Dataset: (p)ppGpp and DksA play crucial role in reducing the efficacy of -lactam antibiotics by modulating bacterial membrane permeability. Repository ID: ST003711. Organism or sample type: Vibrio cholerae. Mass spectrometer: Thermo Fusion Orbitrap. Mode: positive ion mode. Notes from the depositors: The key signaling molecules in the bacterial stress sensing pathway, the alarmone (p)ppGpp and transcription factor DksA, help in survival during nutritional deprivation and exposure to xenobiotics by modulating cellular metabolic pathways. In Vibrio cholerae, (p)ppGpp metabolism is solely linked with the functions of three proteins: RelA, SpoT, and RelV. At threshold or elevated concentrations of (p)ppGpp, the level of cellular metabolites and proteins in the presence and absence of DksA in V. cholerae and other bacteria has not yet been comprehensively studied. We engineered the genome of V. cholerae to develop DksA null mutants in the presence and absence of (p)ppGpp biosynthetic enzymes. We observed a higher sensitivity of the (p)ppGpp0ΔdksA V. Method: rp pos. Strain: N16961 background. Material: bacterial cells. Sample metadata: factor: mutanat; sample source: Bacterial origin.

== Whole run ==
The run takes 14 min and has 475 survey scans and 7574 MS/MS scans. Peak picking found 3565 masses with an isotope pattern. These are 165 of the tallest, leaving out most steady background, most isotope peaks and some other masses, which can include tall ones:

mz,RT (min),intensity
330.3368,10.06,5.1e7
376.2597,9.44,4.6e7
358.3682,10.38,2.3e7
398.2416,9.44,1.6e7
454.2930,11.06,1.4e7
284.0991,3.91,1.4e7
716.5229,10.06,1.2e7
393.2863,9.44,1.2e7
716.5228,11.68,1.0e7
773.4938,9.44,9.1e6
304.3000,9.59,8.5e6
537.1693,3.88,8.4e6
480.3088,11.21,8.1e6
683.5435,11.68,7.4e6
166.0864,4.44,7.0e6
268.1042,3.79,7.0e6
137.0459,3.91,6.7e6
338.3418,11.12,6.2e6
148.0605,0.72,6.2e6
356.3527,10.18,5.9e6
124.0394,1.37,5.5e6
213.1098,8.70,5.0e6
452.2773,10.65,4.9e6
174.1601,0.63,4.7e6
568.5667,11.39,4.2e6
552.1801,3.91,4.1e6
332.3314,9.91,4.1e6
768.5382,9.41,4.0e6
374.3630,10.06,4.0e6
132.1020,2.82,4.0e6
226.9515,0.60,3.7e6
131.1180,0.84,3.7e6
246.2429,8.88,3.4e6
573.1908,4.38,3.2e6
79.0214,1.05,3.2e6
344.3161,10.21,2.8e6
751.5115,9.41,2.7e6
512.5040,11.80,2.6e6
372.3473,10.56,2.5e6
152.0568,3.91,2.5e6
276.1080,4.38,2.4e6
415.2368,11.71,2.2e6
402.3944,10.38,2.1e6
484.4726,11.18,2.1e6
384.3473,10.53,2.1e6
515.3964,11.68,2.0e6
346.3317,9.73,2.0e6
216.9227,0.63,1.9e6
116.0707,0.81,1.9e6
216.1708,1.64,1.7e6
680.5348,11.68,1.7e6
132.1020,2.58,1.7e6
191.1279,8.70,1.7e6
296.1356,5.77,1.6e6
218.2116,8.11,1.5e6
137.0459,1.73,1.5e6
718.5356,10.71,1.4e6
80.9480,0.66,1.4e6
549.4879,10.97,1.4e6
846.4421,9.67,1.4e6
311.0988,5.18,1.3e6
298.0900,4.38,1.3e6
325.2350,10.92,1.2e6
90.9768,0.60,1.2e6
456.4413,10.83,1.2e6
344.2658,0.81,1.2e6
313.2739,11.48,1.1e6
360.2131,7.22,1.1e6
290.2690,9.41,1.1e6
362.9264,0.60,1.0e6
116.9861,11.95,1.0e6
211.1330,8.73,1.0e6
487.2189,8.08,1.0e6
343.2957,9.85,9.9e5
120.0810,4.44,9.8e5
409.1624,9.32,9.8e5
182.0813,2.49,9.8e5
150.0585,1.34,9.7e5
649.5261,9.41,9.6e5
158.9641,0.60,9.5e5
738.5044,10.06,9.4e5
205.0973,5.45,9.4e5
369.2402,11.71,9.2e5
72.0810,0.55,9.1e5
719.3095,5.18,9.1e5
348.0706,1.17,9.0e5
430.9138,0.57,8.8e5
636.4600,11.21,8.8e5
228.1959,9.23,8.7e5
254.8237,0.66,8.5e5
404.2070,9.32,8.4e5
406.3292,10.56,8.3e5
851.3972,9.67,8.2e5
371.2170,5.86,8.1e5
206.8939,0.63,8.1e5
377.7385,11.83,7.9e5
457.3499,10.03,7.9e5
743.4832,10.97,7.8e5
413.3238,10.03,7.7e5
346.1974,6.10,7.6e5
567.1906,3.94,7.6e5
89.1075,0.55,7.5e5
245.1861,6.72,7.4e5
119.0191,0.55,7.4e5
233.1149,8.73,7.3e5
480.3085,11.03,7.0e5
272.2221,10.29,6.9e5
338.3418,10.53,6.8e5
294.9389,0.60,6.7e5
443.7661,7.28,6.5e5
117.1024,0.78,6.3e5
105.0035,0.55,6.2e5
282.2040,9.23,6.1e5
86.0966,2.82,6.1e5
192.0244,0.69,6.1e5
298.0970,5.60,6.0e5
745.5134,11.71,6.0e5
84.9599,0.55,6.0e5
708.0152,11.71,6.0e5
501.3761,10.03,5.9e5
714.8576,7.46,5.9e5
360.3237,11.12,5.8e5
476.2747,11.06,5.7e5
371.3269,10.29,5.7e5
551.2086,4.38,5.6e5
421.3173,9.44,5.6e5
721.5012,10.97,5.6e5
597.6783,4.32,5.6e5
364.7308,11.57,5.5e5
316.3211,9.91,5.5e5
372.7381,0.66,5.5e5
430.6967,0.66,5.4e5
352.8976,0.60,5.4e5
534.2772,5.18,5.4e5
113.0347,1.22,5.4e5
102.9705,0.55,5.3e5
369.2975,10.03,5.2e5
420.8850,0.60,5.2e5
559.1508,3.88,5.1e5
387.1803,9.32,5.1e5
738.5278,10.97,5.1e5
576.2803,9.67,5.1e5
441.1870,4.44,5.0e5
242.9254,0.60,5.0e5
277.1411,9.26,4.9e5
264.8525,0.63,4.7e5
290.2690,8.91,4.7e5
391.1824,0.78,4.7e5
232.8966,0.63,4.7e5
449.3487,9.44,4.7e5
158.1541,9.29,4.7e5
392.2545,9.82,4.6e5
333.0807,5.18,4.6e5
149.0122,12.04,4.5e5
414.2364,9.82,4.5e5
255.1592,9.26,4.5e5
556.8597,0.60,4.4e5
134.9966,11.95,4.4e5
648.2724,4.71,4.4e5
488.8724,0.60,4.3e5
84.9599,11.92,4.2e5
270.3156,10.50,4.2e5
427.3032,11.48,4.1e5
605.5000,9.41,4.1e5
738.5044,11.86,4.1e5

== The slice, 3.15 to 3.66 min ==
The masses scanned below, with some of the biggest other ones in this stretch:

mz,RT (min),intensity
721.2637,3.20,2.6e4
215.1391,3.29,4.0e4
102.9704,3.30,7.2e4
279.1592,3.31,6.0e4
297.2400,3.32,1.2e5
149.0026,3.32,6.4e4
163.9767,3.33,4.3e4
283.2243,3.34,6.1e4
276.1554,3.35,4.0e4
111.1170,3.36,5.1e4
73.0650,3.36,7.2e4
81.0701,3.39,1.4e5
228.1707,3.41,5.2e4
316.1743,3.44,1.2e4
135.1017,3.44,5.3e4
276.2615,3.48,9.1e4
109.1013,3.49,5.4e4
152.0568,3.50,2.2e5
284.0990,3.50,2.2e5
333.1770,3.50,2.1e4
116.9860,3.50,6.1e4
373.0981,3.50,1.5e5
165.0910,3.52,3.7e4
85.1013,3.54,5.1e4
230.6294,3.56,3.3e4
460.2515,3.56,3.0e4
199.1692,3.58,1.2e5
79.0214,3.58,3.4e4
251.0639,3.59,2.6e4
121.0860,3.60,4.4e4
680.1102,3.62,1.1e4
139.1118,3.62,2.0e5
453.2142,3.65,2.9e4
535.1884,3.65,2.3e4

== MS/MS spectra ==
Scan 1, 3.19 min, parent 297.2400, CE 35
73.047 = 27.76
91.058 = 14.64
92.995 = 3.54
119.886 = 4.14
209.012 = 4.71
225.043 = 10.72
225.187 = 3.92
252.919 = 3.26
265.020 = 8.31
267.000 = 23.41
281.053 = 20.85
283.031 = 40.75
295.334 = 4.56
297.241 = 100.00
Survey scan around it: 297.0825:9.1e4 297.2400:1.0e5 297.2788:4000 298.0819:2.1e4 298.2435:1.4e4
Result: Ion formula C16H34NaO3+; adduct and structure open. Another ion of the same compound would help confirm this. Much of the strong signal is not assigned to this ion.

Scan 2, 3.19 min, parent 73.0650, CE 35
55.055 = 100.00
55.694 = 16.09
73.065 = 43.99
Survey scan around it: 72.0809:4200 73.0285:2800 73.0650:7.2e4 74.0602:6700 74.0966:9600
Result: Ion formula C4H9O+; adduct and structure open. A better scan would help confirm this. (p = 0.98).
Possible structures for C4H8O [M+H]+ (probability):
- 2-methylpropanal, CC(C)C=O (0.13)
- Butanone, CCC(C)=O (0.06)
- Butanal, CCCC=O (0.03)
- not listed (0.78)
Annotated peaks:
- m/z 55.055 C4H7+ loss of H2O
- m/z 73.065 C4H9O+ (precursor)

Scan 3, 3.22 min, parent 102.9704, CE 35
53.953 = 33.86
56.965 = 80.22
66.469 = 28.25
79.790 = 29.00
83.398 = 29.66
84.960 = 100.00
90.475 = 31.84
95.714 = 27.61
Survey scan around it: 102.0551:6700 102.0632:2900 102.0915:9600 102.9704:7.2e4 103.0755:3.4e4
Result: Reads as inorganic or metal-containing ion. A better scan would help confirm this. (p = 0.78)

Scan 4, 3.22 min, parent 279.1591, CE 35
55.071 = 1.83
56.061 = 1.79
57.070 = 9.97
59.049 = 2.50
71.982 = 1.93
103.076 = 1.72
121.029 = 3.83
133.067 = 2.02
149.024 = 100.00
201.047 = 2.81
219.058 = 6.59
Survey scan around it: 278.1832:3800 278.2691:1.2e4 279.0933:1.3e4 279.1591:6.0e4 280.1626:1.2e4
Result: [M+H]+ of C16H22O4; probably Dibutyl phthalate, CCCCOC(=O)c1ccccc1C(=O)OCCCC or a near isomer. (p = 0.82). Likely class: Benzene and substituted derivatives.
Annotated peaks:
- m/z 57.070 C4H9+
- m/z 149.024 C8H5O3+ loss of C8H18O

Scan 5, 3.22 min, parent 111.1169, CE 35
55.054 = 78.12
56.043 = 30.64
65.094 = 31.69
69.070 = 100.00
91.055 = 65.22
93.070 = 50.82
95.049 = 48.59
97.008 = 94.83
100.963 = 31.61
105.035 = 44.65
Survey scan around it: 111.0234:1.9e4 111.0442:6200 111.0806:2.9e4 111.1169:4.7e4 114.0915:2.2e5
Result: Ion formula C8H15+; adduct and structure open. Much of the strong signal is not assigned to this ion. The spectrum may be mixed.

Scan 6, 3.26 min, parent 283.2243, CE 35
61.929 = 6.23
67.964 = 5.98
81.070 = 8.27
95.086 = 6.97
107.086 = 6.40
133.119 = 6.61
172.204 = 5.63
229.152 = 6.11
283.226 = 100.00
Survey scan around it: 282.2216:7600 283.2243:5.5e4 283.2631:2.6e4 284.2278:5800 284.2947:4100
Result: Ion formula C15H32NaO3+; adduct and structure open. Another ion of the same compound would help confirm this.

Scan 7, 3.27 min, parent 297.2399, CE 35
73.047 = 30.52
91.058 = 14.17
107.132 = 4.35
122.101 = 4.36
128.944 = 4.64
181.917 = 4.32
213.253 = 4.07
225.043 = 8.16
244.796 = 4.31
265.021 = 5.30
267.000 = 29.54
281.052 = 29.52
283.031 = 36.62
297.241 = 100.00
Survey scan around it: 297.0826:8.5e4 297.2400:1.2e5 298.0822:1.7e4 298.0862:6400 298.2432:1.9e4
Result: Ion formula C16H34NaO3+; adduct and structure open. Another ion of the same compound would help confirm this. Much of the strong signal is not assigned to this ion.

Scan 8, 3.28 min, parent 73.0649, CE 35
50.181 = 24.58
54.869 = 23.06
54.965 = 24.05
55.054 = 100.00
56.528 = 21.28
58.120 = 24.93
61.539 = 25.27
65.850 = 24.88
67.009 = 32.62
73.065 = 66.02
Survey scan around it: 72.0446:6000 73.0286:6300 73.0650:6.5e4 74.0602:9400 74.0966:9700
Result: Ion formula C4H9O+; adduct and structure open. Much of the strong signal is not assigned to this ion.

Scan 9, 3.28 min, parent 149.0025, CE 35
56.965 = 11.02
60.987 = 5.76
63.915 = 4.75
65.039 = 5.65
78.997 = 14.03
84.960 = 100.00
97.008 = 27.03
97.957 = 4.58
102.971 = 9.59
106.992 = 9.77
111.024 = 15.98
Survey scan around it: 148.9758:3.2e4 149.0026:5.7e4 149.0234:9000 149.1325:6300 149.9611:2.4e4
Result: Probably not a sample metabolite as such: calcium adduct ion, CaC5H5N2O+. (p = 0.70)

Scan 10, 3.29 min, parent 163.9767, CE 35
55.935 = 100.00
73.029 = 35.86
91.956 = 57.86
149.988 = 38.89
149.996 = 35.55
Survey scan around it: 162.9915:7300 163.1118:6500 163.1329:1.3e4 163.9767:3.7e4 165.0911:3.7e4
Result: Reads as inorganic or metal-containing ion. (p = 0.65)

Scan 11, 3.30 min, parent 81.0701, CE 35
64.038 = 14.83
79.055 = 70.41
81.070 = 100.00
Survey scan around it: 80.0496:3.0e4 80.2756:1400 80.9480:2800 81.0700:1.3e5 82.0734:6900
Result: Ion formula C6H9+; adduct and structure open. A better scan would help confirm this.

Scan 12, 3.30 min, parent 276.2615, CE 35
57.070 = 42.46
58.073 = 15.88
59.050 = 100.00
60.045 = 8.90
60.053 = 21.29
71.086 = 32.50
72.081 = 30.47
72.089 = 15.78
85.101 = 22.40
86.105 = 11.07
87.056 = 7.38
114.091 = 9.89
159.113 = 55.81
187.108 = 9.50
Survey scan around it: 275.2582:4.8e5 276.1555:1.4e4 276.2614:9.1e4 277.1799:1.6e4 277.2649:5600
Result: Likely formula C16H34O3 ([M+H]+, ion C16H35O3+). The selected precursor is its M+1 isotope peak. (p = 0.92)

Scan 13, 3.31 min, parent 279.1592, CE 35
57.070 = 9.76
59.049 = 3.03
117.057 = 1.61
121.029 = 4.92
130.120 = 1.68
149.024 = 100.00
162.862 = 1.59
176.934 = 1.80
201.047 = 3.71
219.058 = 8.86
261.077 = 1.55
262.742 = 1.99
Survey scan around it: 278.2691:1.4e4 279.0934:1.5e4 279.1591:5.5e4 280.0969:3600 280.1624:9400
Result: [M+H]+ of C16H22O4; probably Dibutyl phthalate, CCCCOC(=O)c1ccccc1C(=O)OCCCC or a near isomer. (p = 0.82).
Annotated peaks:
- m/z 57.070 C4H9+
- m/z 121.029 C7H5O2+ loss of C9H18O2
- m/z 149.024 C8H5O3+ loss of C8H18O

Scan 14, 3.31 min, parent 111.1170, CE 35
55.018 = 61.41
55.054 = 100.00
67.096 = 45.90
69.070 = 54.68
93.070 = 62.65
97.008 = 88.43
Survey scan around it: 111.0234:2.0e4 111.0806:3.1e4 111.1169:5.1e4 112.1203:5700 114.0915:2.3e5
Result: Ion formula C8H15+; adduct and structure open. The spectrum may be mixed.

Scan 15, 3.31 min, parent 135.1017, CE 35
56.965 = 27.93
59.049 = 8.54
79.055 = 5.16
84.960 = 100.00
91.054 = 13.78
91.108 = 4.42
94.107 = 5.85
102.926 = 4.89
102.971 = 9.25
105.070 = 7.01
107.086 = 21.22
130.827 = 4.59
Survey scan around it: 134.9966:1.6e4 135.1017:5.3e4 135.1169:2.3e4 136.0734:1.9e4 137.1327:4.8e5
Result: Best ion formula, uncertain: C6H15O3+. Much of the strong signal is not assigned to this ion. The spectrum may be mixed.

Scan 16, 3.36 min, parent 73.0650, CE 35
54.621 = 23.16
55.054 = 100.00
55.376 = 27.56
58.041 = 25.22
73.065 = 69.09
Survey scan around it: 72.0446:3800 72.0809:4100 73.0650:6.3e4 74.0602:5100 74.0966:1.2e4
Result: Likely formula C4H8O ([M+H]+, ion C4H9O+). (p = 0.95). Likely class: Organooxygen compounds.
Possible structures for C4H8O [M+H]+ (probability):
- Butanone, CCC(C)=O (0.47)
- 2-methylpropanal, CC(C)C=O (0.11)
- not listed (0.42)
Annotated peaks:
- m/z 55.054 C4H7+ loss of H2O
- m/z 73.065 C4H9O+ (precursor)

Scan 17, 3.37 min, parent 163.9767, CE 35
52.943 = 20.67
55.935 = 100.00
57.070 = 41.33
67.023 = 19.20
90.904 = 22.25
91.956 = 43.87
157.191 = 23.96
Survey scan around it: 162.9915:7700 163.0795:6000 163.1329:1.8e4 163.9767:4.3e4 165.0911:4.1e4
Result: Reads as inorganic or metal-containing ion. A better scan would help confirm this. (p = 0.78)

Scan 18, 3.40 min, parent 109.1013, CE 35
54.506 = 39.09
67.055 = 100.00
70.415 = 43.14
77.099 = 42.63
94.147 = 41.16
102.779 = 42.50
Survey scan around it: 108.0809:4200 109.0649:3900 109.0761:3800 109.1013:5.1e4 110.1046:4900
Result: Ion formula C8H13+; adduct and structure open. A better scan would help confirm this. Much of the strong signal is not assigned to this ion.

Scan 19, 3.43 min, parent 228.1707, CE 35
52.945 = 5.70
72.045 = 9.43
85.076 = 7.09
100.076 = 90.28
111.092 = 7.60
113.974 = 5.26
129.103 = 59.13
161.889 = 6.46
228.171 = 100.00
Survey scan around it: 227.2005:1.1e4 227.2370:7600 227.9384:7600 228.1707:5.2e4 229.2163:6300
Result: Tentative formulas, best first: C11H22N3O2+, score 0.90. Assuming C11H22N3O2+: assigned ions: 129.103 C6H13N2O+, 111.092 C6H11N2+, 100.076 C5H10NO+, 85.076 C4H9N2+, 72.045 C3H6NO+. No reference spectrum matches.

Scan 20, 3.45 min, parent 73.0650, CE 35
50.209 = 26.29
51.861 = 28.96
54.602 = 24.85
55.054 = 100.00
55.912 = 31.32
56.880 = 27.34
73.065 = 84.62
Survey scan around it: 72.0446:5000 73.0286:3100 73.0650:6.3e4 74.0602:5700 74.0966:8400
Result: Ion formula C4H9O+; adduct and structure open. A better scan would help confirm this.

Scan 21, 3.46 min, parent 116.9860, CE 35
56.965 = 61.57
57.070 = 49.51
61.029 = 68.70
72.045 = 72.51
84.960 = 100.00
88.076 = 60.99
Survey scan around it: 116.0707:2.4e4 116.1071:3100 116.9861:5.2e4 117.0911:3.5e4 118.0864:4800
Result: Reads as inorganic or metal-containing ion. A better scan would help confirm this. (p = 0.78)

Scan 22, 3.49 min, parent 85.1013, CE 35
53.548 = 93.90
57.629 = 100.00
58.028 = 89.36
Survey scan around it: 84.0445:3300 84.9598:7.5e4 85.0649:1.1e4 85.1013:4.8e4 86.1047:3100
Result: Best ion formula, uncertain: C6H13+. A better scan would help confirm this. Much of the strong signal is not assigned to this ion. The spectrum may be mixed.

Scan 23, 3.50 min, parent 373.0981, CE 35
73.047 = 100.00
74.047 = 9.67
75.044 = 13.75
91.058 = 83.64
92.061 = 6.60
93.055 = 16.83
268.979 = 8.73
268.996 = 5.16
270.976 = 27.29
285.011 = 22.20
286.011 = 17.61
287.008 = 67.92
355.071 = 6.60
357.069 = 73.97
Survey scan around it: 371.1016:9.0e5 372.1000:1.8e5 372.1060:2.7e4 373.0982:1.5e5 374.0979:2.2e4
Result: Reads as siloxane background ion. (p = 0.95)

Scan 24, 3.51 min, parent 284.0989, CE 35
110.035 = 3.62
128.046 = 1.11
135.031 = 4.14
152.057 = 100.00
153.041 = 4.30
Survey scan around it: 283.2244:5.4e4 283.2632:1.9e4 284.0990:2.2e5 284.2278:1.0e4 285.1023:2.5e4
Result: Level 2: Guanosine | C10H13N5O5 | [M+H]+ | Nc1nc(=O)c2ncn(C3OC(CO)C(O)C3O)c2[nH]1.
Annotated peaks:
- m/z 110.035 C4H4N3O+ loss of C6H10N2O4
- m/z 128.046 C4H6N3O2+ loss of C6H8N2O3
- m/z 135.031 C5H3N4O+ loss of C5H11NO4
- m/z 152.057 C5H6N5O+ protonated guanine
- m/z 153.041 C5H5N4O2+ loss of C5H9NO3

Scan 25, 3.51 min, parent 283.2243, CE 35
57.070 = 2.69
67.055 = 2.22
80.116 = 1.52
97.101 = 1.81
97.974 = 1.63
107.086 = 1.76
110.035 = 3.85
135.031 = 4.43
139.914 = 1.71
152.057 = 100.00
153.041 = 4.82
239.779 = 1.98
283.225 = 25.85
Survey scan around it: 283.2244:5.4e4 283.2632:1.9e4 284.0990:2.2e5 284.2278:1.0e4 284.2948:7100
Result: Ion formula C15H32NaO3+; adduct and structure open. Another ion of the same compound would help confirm this. Much of the strong signal is not assigned to this ion.

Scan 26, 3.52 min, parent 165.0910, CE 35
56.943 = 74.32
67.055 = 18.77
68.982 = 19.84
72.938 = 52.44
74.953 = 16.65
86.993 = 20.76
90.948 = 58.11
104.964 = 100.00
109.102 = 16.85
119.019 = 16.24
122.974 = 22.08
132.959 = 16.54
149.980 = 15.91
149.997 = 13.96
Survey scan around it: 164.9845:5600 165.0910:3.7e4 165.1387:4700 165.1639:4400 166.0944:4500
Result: Best ion formula, uncertain: C10H13O2+. Much of the strong signal is not assigned to this ion.

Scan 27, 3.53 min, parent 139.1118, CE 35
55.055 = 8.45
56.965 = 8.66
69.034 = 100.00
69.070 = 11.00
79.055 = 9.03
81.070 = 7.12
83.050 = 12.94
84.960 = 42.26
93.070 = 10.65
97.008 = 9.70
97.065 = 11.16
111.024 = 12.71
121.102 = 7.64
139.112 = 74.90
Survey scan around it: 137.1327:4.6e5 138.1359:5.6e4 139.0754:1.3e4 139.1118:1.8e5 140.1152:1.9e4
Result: Likely formula C9H14O ([M+H]+, ion C9H15O+). (p = 0.84). Likely class: Organooxygen compounds.
Possible structures for C9H14O [M+H]+ (probability):
- Isophorone, CC1=CC(=O)CC(C)(C)C1 (0.49)
- 3,4,5-trimethylcyclohex-2-en-1-one, CC1=CC(=O)CC(C)C1C (0.09)
- 3,5-dimethylcyclohept-2-en-1-one, CC1=CC(=O)CCC(C)C1 (0.05)
- 5-ethyl-3-methylcyclohex-2-en-1-one, CCC1CC(=O)C=C(C)C1 (0.05)
- not listed (0.32)
Annotated peaks:
- m/z 55.055 C4H7+ loss of C5H8O
- m/z 69.034 C4H5O+ loss of C5H10
- m/z 69.070 C5H9+ loss of C4H6O
- m/z 79.055 C6H7+ loss of C3H8O
- m/z 81.070 C6H9+ loss of C3H6O
- m/z 83.050 C5H7O+ loss of C4H8
- m/z 93.070 C7H9+ loss of C2H6O
- m/z 97.065 C6H9O+ loss of C3H6
- m/z 121.102 C9H13+ loss of H2O
- m/z 139.112 C9H15O+ (precursor)

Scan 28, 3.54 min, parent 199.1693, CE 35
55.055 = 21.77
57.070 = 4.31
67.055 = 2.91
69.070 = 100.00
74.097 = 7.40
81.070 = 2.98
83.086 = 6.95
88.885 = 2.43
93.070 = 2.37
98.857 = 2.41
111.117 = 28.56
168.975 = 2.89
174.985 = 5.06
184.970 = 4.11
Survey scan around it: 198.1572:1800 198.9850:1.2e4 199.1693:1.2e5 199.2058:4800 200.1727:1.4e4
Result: Likely formula C12H22O2 ([M+H]+, ion C12H23O2+). (p = 0.88).
Annotated peaks:
- m/z 55.055 C4H7+ loss of C8H16O2
- m/z 57.070 C4H9+ loss of C8H14O2
- m/z 69.070 C5H9+ loss of C7H14O2
- m/z 83.086 C6H11+ loss of C6H12O2
- m/z 111.117 C8H15+ loss of C4H8O2

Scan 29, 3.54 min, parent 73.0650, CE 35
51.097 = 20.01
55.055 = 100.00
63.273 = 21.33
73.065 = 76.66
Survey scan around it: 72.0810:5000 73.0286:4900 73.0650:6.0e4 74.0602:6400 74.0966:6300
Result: Ion formula C4H9O+; adduct and structure open. A better scan would help confirm this. (p = 0.97).
Possible structures for C4H8O [M+H]+ (probability):
- 2-methylpropanal, CC(C)C=O (0.13)
- Butanone, CCC(C)=O (0.07)
- Butanal, CCCC=O (0.03)
- not listed (0.77)
Annotated peaks:
- m/z 55.055 C4H7+ loss of H2O
- m/z 73.065 C4H9O+ (precursor)

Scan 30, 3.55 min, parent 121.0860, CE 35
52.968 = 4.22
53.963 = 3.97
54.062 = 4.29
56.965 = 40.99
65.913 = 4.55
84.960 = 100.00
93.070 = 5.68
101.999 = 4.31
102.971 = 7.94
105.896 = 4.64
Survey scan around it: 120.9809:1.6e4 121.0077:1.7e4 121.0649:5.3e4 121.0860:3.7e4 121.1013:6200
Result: Ion formula C5H13O3+; adduct and structure open. Another ion of the same compound would help confirm this. Much of the strong signal is not assigned to this ion. The spectrum may be mixed.

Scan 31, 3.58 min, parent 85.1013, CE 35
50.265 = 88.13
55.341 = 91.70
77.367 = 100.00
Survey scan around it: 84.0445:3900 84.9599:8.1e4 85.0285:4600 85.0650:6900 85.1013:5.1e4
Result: Best ion formula, uncertain: C6H13+. A better scan would help confirm this. Much of the strong signal is not assigned to this ion. The spectrum may be mixed.

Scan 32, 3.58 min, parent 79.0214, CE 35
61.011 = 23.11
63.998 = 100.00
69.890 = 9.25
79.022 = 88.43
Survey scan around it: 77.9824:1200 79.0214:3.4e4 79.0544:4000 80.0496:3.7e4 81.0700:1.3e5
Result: Ion formula C2H7OS+; adduct and structure open. (p = 0.99).
Possible structures for C2H6OS [M+H]+ (probability):
- Dimethyl sulfoxide, C[S+](C)[O-] (0.15)
- 2-Mercaptoethanol, OCCS (0.04)
- not listed (0.81)
Annotated peaks:
- m/z 61.011 C2H5S+ loss of H2O
- m/z 79.022 C2H7OS+ (precursor)

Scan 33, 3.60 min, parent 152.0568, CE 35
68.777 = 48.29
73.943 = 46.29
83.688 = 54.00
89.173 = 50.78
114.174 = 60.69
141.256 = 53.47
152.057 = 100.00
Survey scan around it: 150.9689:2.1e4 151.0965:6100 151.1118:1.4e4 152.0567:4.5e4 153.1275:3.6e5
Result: Comes out with scan 24, whose fragments include this mass, so it may be a piece formed before the scan. Going by this scan only: Ion formula C5H6N5O+; adduct and structure open. May be an in-source fragment. Much of the strong signal is not assigned to this ion.

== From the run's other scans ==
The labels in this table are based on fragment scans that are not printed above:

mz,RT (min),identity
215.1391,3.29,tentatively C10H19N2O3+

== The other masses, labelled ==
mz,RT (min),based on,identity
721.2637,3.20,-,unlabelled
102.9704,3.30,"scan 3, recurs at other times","probably an inorganic or metal-containing ion (perhaps background, or a peak's tail)"
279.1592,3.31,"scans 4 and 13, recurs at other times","likely Dibutyl phthalate or an isomer, C16H22O4 [M+H]+, usually a lab contaminant (perhaps background, or a peak's tail)"
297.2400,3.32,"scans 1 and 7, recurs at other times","probably C16H34NaO3+ (the spectrum may be mixed) (perhaps background, or a peak's tail)"
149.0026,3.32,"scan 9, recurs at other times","probably a calcium adduct ion (perhaps background, or a peak's tail)"
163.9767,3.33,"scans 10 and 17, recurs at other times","probably an inorganic or metal-containing ion (perhaps background, or a peak's tail)"
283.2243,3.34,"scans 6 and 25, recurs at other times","probably C15H32NaO3+ (perhaps background, or a peak's tail)"
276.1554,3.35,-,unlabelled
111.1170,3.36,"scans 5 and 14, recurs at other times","probably C8H15+ (the spectrum may be mixed) (perhaps background, or a peak's tail)"
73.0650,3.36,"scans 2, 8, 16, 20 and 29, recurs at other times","probably C4H8O [M+H]+ (perhaps background, or a peak's tail)"
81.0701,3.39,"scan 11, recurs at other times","probably C6H9+ (perhaps background, or a peak's tail)"
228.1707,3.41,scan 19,unlabelled
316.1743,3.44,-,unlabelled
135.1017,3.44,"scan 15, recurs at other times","tentatively C6H15O3+ (the spectrum may be mixed) (perhaps background, or a peak's tail)"
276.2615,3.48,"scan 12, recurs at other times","perhaps an isotope peak of C16H35O3+ (perhaps background, or a peak's tail)"
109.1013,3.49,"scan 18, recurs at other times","probably C8H13+ (the spectrum may be mixed) (perhaps background, or a peak's tail)"
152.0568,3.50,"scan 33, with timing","C5H6N5O+, probably an in-source fragment of the molecule that gives 284.0990 (putatively Guanosine)"
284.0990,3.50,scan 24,"putatively Guanosine, C10H13N5O5 [M+H]+"
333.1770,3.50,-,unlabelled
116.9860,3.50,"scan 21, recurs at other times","probably an inorganic or metal-containing ion (perhaps background, or a peak's tail)"
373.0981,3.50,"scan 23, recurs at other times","probably a siloxane background ion (perhaps background, or a peak's tail)"
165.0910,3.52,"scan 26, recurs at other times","tentatively C10H13O2+ (the spectrum may be mixed) (perhaps background, or a peak's tail)"
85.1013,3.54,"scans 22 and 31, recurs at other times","tentatively C6H13+ (the spectrum may be mixed) (perhaps background, or a peak's tail)"
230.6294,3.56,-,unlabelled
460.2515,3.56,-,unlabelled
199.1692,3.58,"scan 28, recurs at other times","probably C12H22O2 [M+H]+ (perhaps background, or a peak's tail)"
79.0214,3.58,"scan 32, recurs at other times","C2H7OS+ (perhaps background, or a peak's tail)"
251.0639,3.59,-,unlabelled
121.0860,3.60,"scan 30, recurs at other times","probably C5H13O3+ (the spectrum may be mixed) (perhaps background, or a peak's tail)"
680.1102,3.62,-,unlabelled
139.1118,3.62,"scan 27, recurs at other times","probably C9H14O [M+H]+ (perhaps background, or a peak's tail)"
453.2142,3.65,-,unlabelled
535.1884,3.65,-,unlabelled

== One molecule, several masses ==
- At 3.50 min, 2 masses probably come from one molecule, putatively Guanosine (C10H13N5O5): 284.0990 [M+H]+ and 152.0568 fragment.